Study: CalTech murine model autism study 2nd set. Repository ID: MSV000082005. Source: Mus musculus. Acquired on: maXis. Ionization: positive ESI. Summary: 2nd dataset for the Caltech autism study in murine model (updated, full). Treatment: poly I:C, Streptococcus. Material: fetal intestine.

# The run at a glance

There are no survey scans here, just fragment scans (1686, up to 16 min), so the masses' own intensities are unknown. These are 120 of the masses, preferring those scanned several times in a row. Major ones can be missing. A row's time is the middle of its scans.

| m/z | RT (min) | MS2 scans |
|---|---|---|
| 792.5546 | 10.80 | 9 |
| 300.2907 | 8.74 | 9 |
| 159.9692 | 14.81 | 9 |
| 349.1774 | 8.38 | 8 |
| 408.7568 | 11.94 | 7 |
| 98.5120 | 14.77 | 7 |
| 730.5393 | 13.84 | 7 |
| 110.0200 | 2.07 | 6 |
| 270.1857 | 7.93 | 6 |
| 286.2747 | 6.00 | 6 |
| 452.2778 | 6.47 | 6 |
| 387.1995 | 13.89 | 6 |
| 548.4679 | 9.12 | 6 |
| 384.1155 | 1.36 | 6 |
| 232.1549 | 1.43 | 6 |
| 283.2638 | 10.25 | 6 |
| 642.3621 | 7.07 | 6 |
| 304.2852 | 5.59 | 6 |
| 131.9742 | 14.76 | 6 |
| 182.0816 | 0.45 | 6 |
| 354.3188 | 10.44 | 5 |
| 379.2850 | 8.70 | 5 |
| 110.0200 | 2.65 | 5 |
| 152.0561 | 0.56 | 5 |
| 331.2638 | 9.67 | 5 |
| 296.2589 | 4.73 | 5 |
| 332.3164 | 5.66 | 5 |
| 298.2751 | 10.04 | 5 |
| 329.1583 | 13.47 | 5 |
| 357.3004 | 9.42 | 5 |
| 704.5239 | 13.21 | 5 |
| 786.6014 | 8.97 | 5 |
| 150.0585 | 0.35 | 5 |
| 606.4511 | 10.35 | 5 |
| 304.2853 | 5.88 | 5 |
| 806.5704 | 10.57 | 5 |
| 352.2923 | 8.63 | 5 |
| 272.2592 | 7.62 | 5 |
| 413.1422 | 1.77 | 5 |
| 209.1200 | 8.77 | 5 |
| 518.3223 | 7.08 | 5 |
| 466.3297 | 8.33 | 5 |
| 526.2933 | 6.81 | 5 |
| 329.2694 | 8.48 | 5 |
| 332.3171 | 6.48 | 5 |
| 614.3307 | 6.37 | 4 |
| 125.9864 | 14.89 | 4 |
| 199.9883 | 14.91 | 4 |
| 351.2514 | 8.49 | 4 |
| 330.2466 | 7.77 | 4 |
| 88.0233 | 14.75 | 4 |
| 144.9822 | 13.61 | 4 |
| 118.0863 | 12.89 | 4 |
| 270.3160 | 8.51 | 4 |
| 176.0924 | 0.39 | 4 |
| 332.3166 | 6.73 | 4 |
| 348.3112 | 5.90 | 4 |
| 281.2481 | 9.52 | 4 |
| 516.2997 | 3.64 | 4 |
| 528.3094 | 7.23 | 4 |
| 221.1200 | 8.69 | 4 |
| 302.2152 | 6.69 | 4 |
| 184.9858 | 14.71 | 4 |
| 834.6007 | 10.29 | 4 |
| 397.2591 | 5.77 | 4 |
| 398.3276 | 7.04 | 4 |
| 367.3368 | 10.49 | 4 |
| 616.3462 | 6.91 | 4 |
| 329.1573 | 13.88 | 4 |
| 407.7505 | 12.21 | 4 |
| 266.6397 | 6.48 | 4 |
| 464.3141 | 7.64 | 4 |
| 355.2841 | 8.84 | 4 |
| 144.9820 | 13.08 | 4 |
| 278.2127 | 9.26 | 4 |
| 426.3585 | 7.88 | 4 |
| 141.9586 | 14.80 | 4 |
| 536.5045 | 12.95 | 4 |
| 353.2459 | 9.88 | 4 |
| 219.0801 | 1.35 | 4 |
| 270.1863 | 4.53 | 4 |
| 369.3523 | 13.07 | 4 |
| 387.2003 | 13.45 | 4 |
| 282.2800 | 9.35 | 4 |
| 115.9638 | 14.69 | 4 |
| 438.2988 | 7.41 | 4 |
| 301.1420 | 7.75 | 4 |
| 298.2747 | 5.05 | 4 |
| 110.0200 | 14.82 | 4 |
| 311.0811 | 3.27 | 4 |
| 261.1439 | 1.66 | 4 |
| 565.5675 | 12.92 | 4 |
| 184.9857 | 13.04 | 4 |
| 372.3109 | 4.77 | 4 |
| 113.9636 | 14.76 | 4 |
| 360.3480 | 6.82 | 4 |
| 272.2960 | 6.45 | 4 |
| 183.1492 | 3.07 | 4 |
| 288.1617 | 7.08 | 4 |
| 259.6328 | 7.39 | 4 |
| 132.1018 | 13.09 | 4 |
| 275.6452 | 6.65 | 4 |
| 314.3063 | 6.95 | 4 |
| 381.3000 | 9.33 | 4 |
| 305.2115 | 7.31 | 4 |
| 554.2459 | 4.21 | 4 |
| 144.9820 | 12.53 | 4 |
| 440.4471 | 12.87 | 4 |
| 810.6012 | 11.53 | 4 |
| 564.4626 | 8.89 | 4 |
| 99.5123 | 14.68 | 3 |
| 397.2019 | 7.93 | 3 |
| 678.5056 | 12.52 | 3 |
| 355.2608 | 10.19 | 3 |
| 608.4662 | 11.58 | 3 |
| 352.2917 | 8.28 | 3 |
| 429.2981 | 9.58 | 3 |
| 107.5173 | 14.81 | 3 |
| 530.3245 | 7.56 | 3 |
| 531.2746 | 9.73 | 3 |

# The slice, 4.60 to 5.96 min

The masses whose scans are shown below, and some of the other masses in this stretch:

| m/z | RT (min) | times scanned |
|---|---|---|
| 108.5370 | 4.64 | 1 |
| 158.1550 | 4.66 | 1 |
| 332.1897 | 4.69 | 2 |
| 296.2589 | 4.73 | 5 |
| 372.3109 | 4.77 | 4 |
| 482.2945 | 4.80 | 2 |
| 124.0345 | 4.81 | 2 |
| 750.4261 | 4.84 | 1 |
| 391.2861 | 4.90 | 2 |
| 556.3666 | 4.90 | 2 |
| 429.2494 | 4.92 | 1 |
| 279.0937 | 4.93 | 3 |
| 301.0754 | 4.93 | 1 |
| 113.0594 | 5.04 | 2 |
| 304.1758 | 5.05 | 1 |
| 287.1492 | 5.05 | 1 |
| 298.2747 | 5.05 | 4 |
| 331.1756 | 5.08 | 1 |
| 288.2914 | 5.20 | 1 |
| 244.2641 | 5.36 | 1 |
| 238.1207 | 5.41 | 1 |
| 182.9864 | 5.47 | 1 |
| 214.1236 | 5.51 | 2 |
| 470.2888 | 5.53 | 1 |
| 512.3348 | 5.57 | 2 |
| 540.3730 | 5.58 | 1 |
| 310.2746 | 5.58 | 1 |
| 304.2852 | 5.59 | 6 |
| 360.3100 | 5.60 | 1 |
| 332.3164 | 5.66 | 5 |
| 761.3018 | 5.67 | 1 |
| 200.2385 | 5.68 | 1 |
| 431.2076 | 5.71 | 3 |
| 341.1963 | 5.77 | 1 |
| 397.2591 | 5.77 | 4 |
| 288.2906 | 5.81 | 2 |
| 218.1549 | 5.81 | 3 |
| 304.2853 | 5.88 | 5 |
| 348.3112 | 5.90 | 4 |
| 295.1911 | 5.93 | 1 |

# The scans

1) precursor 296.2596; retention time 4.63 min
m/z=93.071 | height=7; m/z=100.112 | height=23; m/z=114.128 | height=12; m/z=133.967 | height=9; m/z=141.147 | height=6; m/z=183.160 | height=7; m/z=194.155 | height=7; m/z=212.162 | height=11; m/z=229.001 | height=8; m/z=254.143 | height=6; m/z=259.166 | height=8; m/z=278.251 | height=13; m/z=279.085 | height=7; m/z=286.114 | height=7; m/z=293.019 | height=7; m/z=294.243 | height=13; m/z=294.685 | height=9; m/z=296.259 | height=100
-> Ion formula probably C18H34NO2+.

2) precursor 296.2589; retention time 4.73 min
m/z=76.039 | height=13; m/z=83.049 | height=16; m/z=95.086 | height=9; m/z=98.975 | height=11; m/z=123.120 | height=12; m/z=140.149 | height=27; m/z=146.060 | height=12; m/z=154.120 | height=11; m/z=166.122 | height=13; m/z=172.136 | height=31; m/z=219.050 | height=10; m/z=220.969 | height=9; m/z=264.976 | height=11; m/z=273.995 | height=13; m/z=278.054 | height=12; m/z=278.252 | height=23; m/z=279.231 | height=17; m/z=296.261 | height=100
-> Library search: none. No confident formula. Precursor loses NH3 to 279.231. Small ions: 166.122 C10H16NO+, 95.086 C7H11+, 83.049 C5H7O+.

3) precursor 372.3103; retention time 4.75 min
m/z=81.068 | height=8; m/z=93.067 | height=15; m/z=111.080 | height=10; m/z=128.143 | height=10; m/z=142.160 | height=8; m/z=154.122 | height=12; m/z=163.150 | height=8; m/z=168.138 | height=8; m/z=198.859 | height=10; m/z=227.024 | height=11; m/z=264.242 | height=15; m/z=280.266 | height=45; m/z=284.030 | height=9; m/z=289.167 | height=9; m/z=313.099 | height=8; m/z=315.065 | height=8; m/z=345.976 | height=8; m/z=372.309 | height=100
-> Ion formula probably C21H42NO4+. A better scan would help confirm this.

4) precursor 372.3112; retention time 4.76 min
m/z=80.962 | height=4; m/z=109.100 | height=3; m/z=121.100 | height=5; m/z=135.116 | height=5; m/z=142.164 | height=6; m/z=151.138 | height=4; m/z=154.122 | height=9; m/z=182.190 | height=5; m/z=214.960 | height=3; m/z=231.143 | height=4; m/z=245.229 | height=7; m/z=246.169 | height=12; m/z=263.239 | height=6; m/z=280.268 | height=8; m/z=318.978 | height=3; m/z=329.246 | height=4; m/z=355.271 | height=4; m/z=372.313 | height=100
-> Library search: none. No confident formula.

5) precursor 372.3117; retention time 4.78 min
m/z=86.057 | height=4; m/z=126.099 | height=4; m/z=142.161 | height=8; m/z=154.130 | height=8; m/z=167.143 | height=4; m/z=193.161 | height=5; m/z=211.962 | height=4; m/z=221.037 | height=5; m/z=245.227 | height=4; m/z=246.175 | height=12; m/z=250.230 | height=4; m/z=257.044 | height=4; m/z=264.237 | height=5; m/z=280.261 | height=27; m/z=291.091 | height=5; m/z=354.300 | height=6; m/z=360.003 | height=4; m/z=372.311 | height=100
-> Ion formula probably C21H42NO4+.

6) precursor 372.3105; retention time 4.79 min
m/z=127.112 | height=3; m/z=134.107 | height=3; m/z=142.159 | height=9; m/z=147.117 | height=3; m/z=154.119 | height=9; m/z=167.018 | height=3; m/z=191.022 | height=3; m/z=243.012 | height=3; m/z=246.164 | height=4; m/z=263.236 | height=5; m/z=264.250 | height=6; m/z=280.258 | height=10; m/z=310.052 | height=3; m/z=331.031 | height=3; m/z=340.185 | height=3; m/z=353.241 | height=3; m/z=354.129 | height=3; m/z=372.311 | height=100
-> Ion formula probably C21H42NO4+. A better scan would help confirm this.

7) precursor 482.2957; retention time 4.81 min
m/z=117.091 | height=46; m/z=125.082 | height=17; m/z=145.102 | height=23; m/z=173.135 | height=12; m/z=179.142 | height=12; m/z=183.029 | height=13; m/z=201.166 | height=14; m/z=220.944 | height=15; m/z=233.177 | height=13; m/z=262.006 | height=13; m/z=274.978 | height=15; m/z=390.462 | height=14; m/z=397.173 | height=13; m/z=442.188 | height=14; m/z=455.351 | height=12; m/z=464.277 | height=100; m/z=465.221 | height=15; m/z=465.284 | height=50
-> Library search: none. No confident formula. Small ions: 125.082 C5H9N4+, 117.091 C6H13O2+.

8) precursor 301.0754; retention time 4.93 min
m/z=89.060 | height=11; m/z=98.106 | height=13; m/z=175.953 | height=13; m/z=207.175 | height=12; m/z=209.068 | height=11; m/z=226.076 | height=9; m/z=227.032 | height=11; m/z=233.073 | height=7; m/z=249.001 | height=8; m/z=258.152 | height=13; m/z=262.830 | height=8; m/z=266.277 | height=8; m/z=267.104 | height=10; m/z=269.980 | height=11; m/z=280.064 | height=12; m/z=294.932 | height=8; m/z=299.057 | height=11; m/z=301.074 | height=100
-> Ion formula probably C18H15NaOP+. Another ion of the same compound would help confirm this.

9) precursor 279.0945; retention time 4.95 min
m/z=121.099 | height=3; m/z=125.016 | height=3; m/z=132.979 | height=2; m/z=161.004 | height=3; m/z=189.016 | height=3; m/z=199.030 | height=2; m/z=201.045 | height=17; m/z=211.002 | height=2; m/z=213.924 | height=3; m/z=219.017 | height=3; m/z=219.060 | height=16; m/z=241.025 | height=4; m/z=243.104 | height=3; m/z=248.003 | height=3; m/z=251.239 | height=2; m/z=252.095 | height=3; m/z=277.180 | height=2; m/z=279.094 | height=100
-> Tentatively Triphenylphosphine oxide, O=P(c1ccccc1)(c1ccccc1)c1ccccc1 (C18H15OP, [M+H]+).

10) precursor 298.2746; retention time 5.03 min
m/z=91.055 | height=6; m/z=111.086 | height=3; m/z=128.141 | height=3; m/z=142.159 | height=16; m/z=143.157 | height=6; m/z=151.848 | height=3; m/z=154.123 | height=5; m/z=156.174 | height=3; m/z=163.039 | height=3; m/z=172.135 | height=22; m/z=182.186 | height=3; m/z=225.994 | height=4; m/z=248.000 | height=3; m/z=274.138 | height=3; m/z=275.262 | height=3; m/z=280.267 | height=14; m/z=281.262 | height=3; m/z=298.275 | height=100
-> Ion formula C18H36NO2+; adduct and structure open.

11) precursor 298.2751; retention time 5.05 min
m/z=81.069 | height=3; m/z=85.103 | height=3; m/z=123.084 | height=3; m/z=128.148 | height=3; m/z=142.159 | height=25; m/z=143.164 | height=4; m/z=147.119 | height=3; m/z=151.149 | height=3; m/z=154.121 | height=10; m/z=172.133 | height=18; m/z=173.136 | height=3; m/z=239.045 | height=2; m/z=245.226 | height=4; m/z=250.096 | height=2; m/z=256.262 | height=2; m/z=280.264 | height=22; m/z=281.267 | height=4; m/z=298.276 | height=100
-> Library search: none. Candidate ion formulas, none certain: C18H36NO2+ 0.83. The first would be C18H35NO2 as [M+H]+. Under C18H36NO2+: assigned product ions: 280.264 C18H34NO+, 245.226 C18H29+, 172.133 C9H18NO2+, 151.149 C11H19+, 142.159 C9H20N+, 81.069 C6H9+. Precursor loses H2O to 280.264.

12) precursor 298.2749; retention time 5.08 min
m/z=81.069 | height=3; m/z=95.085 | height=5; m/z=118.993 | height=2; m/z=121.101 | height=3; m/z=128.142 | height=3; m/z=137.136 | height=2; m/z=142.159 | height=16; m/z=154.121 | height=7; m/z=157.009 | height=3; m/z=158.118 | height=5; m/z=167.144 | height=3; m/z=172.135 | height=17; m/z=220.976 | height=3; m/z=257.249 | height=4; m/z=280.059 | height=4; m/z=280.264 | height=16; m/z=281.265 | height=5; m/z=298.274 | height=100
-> Ion formula C18H36NO2+; adduct and structure open.

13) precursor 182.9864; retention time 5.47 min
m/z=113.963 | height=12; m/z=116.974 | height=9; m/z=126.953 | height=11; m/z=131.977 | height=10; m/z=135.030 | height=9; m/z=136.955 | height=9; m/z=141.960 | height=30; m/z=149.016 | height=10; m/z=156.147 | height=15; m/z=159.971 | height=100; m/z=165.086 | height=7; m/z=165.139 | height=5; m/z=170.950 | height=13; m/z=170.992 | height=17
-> Likely inorganic or metal-containing ion.

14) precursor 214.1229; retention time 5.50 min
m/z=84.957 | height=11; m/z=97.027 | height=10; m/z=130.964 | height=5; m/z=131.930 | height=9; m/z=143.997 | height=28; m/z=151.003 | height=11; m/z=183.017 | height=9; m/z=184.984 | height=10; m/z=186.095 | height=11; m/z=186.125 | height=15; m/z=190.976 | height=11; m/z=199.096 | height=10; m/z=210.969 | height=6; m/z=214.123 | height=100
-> Ion formula probably C14H16NO+. Another ion of the same compound would help confirm this.

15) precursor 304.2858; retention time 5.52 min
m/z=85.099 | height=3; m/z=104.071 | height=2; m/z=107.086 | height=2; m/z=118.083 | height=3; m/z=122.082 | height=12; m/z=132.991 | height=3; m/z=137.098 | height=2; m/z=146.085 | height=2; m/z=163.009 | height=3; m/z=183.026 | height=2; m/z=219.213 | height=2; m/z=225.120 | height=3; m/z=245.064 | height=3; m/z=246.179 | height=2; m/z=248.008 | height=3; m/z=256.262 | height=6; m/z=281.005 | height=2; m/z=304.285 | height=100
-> Ion formula probably C17H38NO3+. A better scan would help confirm this.

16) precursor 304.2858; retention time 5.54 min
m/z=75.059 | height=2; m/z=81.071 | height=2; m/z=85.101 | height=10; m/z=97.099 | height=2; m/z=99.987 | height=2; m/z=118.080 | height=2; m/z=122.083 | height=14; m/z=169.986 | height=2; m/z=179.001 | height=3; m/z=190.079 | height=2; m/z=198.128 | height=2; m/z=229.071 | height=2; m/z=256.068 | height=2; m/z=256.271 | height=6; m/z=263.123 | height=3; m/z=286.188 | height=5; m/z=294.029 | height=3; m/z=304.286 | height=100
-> Ion formula probably C17H38NO3+. A better scan would help confirm this.

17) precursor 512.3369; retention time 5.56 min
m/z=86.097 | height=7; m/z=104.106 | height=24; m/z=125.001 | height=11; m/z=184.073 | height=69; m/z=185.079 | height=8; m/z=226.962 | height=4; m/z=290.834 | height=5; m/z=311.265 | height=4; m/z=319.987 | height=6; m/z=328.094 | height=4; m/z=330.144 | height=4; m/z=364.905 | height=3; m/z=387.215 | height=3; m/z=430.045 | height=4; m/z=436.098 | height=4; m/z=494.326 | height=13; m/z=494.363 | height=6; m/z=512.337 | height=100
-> Ion formula probably C24H51NO8P+. A better scan would help confirm this.
Annotated peaks:
  m/z 512.337 C24H51NO8P+ (precursor)
  m/z 387.215 C16H36O8P+
  m/z 184.073 C5H15NO4P+
  m/z 104.106 C5H14NO+
  m/z 86.097 C5H12N+

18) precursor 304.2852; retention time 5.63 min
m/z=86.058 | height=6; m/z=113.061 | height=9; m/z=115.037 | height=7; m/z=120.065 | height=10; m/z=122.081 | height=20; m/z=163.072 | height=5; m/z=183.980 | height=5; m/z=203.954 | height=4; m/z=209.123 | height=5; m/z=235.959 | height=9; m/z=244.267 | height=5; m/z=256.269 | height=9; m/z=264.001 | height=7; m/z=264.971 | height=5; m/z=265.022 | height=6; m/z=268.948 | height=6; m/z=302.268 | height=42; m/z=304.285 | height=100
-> Ion formula C17H38NO3+; adduct and structure open.

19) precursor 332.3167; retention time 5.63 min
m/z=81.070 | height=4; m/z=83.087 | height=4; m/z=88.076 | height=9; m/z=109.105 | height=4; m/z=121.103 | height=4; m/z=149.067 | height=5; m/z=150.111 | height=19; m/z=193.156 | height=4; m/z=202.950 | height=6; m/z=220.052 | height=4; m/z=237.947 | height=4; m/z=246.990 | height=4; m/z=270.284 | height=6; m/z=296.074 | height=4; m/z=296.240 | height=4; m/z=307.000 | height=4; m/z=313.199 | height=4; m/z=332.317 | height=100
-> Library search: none. No confident formula. Small ions: 88.076 C4H10NO+, 81.070 C6H9+.

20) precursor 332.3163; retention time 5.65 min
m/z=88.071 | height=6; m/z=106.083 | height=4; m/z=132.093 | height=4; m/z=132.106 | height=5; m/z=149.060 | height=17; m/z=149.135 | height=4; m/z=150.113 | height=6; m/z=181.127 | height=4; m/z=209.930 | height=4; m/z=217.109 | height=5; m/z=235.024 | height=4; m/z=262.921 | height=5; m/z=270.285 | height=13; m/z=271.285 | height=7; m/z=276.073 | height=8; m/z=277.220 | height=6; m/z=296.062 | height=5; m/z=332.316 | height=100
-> Ion formula probably C19H42NO3+.

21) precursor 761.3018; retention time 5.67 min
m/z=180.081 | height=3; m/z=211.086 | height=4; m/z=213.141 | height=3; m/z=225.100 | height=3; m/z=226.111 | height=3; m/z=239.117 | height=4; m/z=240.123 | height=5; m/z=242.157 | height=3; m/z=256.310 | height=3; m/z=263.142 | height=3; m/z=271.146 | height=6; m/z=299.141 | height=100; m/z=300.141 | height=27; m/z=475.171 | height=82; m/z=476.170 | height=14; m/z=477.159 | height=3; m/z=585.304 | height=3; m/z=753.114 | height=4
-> Tentatively Bilirubin glucuronide, C=CC1=C(C)C(=Cc2[nH]c(Cc3[nH]c(C=C4NC(=O)C(C)=C4C=C)c(C)c3CCC(=O)O)c(CCC(=O)OC3OC(C(=O)O)C(O)C(O)C3O)c2C)NC1=O or a related isomer (C39H44N4O12, [M+H]+). Class: Tetrapyrroles and derivatives.
Candidates for C39H44N4O12 [M+H]+, with the chance of each:
  Bilirubin glucuronide, C=CC1=C(C)C(=Cc2[nH]c(Cc3[nH]c(C=C4NC(=O)C(C)=C4C=C)c(C)c3CCC(=O)O)c(CCC(=O)OC3OC(C(=O)O)C(O)C(O)C3O)c2C)NC1=O, p=23%
  mono(glucosyluronic acid)bilirubin, C=CC1=C(C)C(=Cc2[nH]c(Cc3[nH]c(C=C4NC(=O)C(C)=C4C=C)c(C)c3CCC(=O)OC3OC(C(=O)O)C(O)C(O)C3O)c(CCC(=O)O)c2C)NC1=O, p=21%
  C=CC1=C(C)C(=Cc2[nH]c(Cc3[nH]c(C=C4NC(=O)C(C)=C4C=C)c(C)c3CCC(=O)O)c(CCC(=O)OC3C(O)C(O)OC(C(=O)O)C3O)c2C)NC1=O, p=3%
  C=CC1=C(C)C(=Cc2[nH]c(Cc3[nH]c(C=C4NC(=O)C(C)=C4C=C)c(C)c3CCC(=O)O)c(CCC(=O)OC3C(O)OC(C(=O)O)C(O)C3O)c2C)NC1=O, p=3%
  none of these, p=50%
Annotated peaks:
  m/z 476.170 C27H26NO7+
  m/z 475.171 C23H27N2O9+
  m/z 300.141 C9H22N3O8+
  m/z 299.141 C20H17N3+•
  m/z 240.123 C12H18NO4+
  m/z 211.086 C13H11N2O+

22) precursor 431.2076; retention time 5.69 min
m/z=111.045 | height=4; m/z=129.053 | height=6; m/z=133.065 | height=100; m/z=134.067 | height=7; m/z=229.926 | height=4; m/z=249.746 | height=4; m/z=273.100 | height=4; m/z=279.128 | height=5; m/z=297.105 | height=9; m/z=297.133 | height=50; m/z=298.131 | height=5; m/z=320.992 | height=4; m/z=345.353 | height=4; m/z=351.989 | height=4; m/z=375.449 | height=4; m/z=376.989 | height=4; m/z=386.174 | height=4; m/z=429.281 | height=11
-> Ion C24H31O7+, likely [M+H]+ of C24H30O7; structure open. Class: Benzene and substituted derivatives. A better scan would help confirm this.
Annotated peaks:
  m/z 297.133 C15H21O6+
  m/z 133.065 C9H9O+
  m/z 111.045 C6H7O2+

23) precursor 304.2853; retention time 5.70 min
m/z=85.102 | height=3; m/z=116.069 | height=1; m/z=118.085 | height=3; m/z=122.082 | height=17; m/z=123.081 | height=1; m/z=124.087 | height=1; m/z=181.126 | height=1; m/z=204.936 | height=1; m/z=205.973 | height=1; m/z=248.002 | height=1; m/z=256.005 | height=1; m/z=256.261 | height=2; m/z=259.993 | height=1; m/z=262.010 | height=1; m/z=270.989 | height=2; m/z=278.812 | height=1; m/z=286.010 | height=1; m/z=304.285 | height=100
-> Ion formula probably C17H38NO3+. A better scan would help confirm this.

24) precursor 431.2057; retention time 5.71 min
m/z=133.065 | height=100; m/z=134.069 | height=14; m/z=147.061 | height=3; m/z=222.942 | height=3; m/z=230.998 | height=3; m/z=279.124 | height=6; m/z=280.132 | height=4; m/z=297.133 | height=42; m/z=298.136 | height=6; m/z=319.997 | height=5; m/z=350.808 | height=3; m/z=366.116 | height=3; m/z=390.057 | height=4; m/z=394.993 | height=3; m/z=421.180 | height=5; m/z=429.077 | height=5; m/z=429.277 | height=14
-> Ion formula probably C22H32NaO7+. A better scan would help confirm this.
Annotated peaks:
  m/z 297.133 C15H21O6+
  m/z 133.065 C9H9O+

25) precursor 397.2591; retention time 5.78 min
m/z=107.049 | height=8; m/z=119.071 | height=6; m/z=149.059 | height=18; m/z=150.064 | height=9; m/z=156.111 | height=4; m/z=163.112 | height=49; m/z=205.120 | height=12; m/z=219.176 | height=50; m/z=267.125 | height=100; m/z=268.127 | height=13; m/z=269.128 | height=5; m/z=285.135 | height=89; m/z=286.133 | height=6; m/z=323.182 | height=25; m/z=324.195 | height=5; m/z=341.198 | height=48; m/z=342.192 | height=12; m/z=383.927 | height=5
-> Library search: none. No confident formula. Small ions: 163.112 C11H15O+, 107.049 C7H7O+.

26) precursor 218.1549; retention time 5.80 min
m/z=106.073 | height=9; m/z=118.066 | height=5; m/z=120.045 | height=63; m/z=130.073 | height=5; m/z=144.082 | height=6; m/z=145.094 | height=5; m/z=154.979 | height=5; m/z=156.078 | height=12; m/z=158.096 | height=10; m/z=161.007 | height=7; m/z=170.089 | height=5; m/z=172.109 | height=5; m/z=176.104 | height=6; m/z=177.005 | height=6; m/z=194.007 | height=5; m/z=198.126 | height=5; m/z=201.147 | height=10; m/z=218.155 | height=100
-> Ion formula probably C14H20NO+. A better scan would help confirm this.
Annotated peaks:
  m/z 218.155 C14H20NO+ (precursor)
  m/z 158.096 C11H12N+ loss of C3H8O
  m/z 144.082 C10H10N+ loss of C4H10O
  m/z 120.045 C7H6NO+ loss of C7H14

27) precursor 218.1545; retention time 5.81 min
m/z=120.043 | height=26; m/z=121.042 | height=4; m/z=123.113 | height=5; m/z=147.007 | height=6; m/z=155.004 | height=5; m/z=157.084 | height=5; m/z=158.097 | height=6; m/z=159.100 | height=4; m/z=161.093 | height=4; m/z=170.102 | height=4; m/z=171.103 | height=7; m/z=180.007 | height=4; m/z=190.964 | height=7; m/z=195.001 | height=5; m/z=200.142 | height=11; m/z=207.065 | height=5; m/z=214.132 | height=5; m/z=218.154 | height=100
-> Ion formula C14H20NO+; adduct and structure open. A better scan would help confirm this.

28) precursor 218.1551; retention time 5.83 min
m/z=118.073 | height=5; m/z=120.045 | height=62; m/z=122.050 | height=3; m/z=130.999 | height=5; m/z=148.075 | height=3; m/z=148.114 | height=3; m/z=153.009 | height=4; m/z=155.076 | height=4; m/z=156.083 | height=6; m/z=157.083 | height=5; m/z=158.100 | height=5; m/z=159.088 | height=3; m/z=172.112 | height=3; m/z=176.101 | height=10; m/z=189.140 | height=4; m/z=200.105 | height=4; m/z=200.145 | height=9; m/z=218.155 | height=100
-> Ion formula probably C14H20NO+. A better scan would help confirm this.
Annotated peaks:
  m/z 218.155 C14H20NO+ (precursor)
  m/z 172.112 C12H14N+ loss of C2H6O
  m/z 148.075 C9H10NO+ loss of C5H10
  m/z 120.045 C7H6NO+ loss of C7H14

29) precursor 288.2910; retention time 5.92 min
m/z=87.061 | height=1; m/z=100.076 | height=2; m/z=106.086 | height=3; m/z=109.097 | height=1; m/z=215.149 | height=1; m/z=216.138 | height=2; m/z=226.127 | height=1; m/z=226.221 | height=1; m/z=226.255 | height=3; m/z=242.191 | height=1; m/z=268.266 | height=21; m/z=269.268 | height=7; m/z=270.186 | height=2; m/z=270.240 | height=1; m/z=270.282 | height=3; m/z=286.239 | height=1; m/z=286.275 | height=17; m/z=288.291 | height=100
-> Ion formula C17H38NO2+; adduct and structure open. A better scan would help confirm this.

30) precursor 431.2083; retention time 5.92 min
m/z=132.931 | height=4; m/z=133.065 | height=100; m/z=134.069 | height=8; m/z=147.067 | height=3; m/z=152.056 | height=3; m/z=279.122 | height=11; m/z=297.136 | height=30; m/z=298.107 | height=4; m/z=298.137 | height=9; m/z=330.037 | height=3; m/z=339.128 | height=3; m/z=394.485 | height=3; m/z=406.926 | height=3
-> Ion formula probably C25H27N4O3+.
Annotated peaks:
  m/z 297.136 C18H19NO3+•
  m/z 133.065 C9H9O+

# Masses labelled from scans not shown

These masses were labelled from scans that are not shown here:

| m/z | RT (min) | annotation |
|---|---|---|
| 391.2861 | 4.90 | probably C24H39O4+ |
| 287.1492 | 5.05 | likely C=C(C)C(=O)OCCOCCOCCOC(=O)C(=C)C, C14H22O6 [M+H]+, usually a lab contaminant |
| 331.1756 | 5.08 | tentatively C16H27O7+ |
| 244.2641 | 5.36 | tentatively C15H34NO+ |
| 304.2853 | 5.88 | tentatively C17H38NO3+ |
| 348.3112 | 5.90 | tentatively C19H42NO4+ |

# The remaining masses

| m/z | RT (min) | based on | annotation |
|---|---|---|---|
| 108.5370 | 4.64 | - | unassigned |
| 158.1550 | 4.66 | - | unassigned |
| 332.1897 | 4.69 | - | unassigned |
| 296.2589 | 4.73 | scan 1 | tentatively C18H34NO2+ |
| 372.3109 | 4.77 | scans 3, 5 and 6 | tentatively C21H42NO4+ |
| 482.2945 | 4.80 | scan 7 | unassigned |
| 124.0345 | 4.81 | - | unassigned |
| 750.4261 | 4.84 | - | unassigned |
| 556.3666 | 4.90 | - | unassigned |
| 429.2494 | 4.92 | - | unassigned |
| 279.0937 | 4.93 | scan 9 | tentatively Triphenylphosphine oxide, C18H15OP [M+H]+, usually a lab contaminant |
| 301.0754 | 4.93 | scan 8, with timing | probably [M+Na]+ of the molecule that gives 279.0937 (tentatively Triphenylphosphine oxide), usually a lab contaminant |
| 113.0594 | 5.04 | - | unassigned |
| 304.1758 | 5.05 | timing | probably [M+NH4]+ of the molecule that gives 287.1492 (likely C=C(C)C(=O)OCCOCCOCCOC(=O)C(=C)C), usually a lab contaminant |
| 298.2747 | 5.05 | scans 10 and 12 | probably C18H36NO2+ |
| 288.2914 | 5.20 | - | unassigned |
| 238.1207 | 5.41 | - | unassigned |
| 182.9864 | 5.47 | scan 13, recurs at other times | probably an inorganic or metal-containing ion (perhaps background, or a peak's tail) |
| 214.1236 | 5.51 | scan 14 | tentatively C14H16NO+ |
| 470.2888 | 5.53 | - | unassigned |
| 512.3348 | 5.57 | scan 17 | tentatively C24H51NO8P+ |
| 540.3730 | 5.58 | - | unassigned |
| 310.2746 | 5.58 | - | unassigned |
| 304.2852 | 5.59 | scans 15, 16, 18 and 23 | tentatively C17H38NO3+ |
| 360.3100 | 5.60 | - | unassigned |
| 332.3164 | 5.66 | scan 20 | tentatively C19H42NO3+ |
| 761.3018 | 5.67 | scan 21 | tentatively Bilirubin glucuronide or an isomer, C39H44N4O12 [M+H]+ |
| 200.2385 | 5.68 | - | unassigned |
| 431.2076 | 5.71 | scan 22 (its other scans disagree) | probably C24H30O7 [M+H]+ |
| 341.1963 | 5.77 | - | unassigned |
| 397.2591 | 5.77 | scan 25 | unassigned |
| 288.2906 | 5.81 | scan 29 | probably C17H38NO2+ |
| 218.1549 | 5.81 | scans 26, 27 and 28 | tentatively C14H20NO+ |
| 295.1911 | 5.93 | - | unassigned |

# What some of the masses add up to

- At 4.93 min, 2 masses probably come from one molecule, tentatively Triphenylphosphine oxide (C18H15OP), usually a lab contaminant: 279.0937 [M+H]+ and 301.0754 [M+Na]+.
- At 5.05 min, 2 masses probably come from one molecule, likely C=C(C)C(=O)OCCOCCOCCOC(=O)C(=C)C (C14H22O6), usually a lab contaminant: 287.1492 [M+H]+ and 304.1758 [M+NH4]+.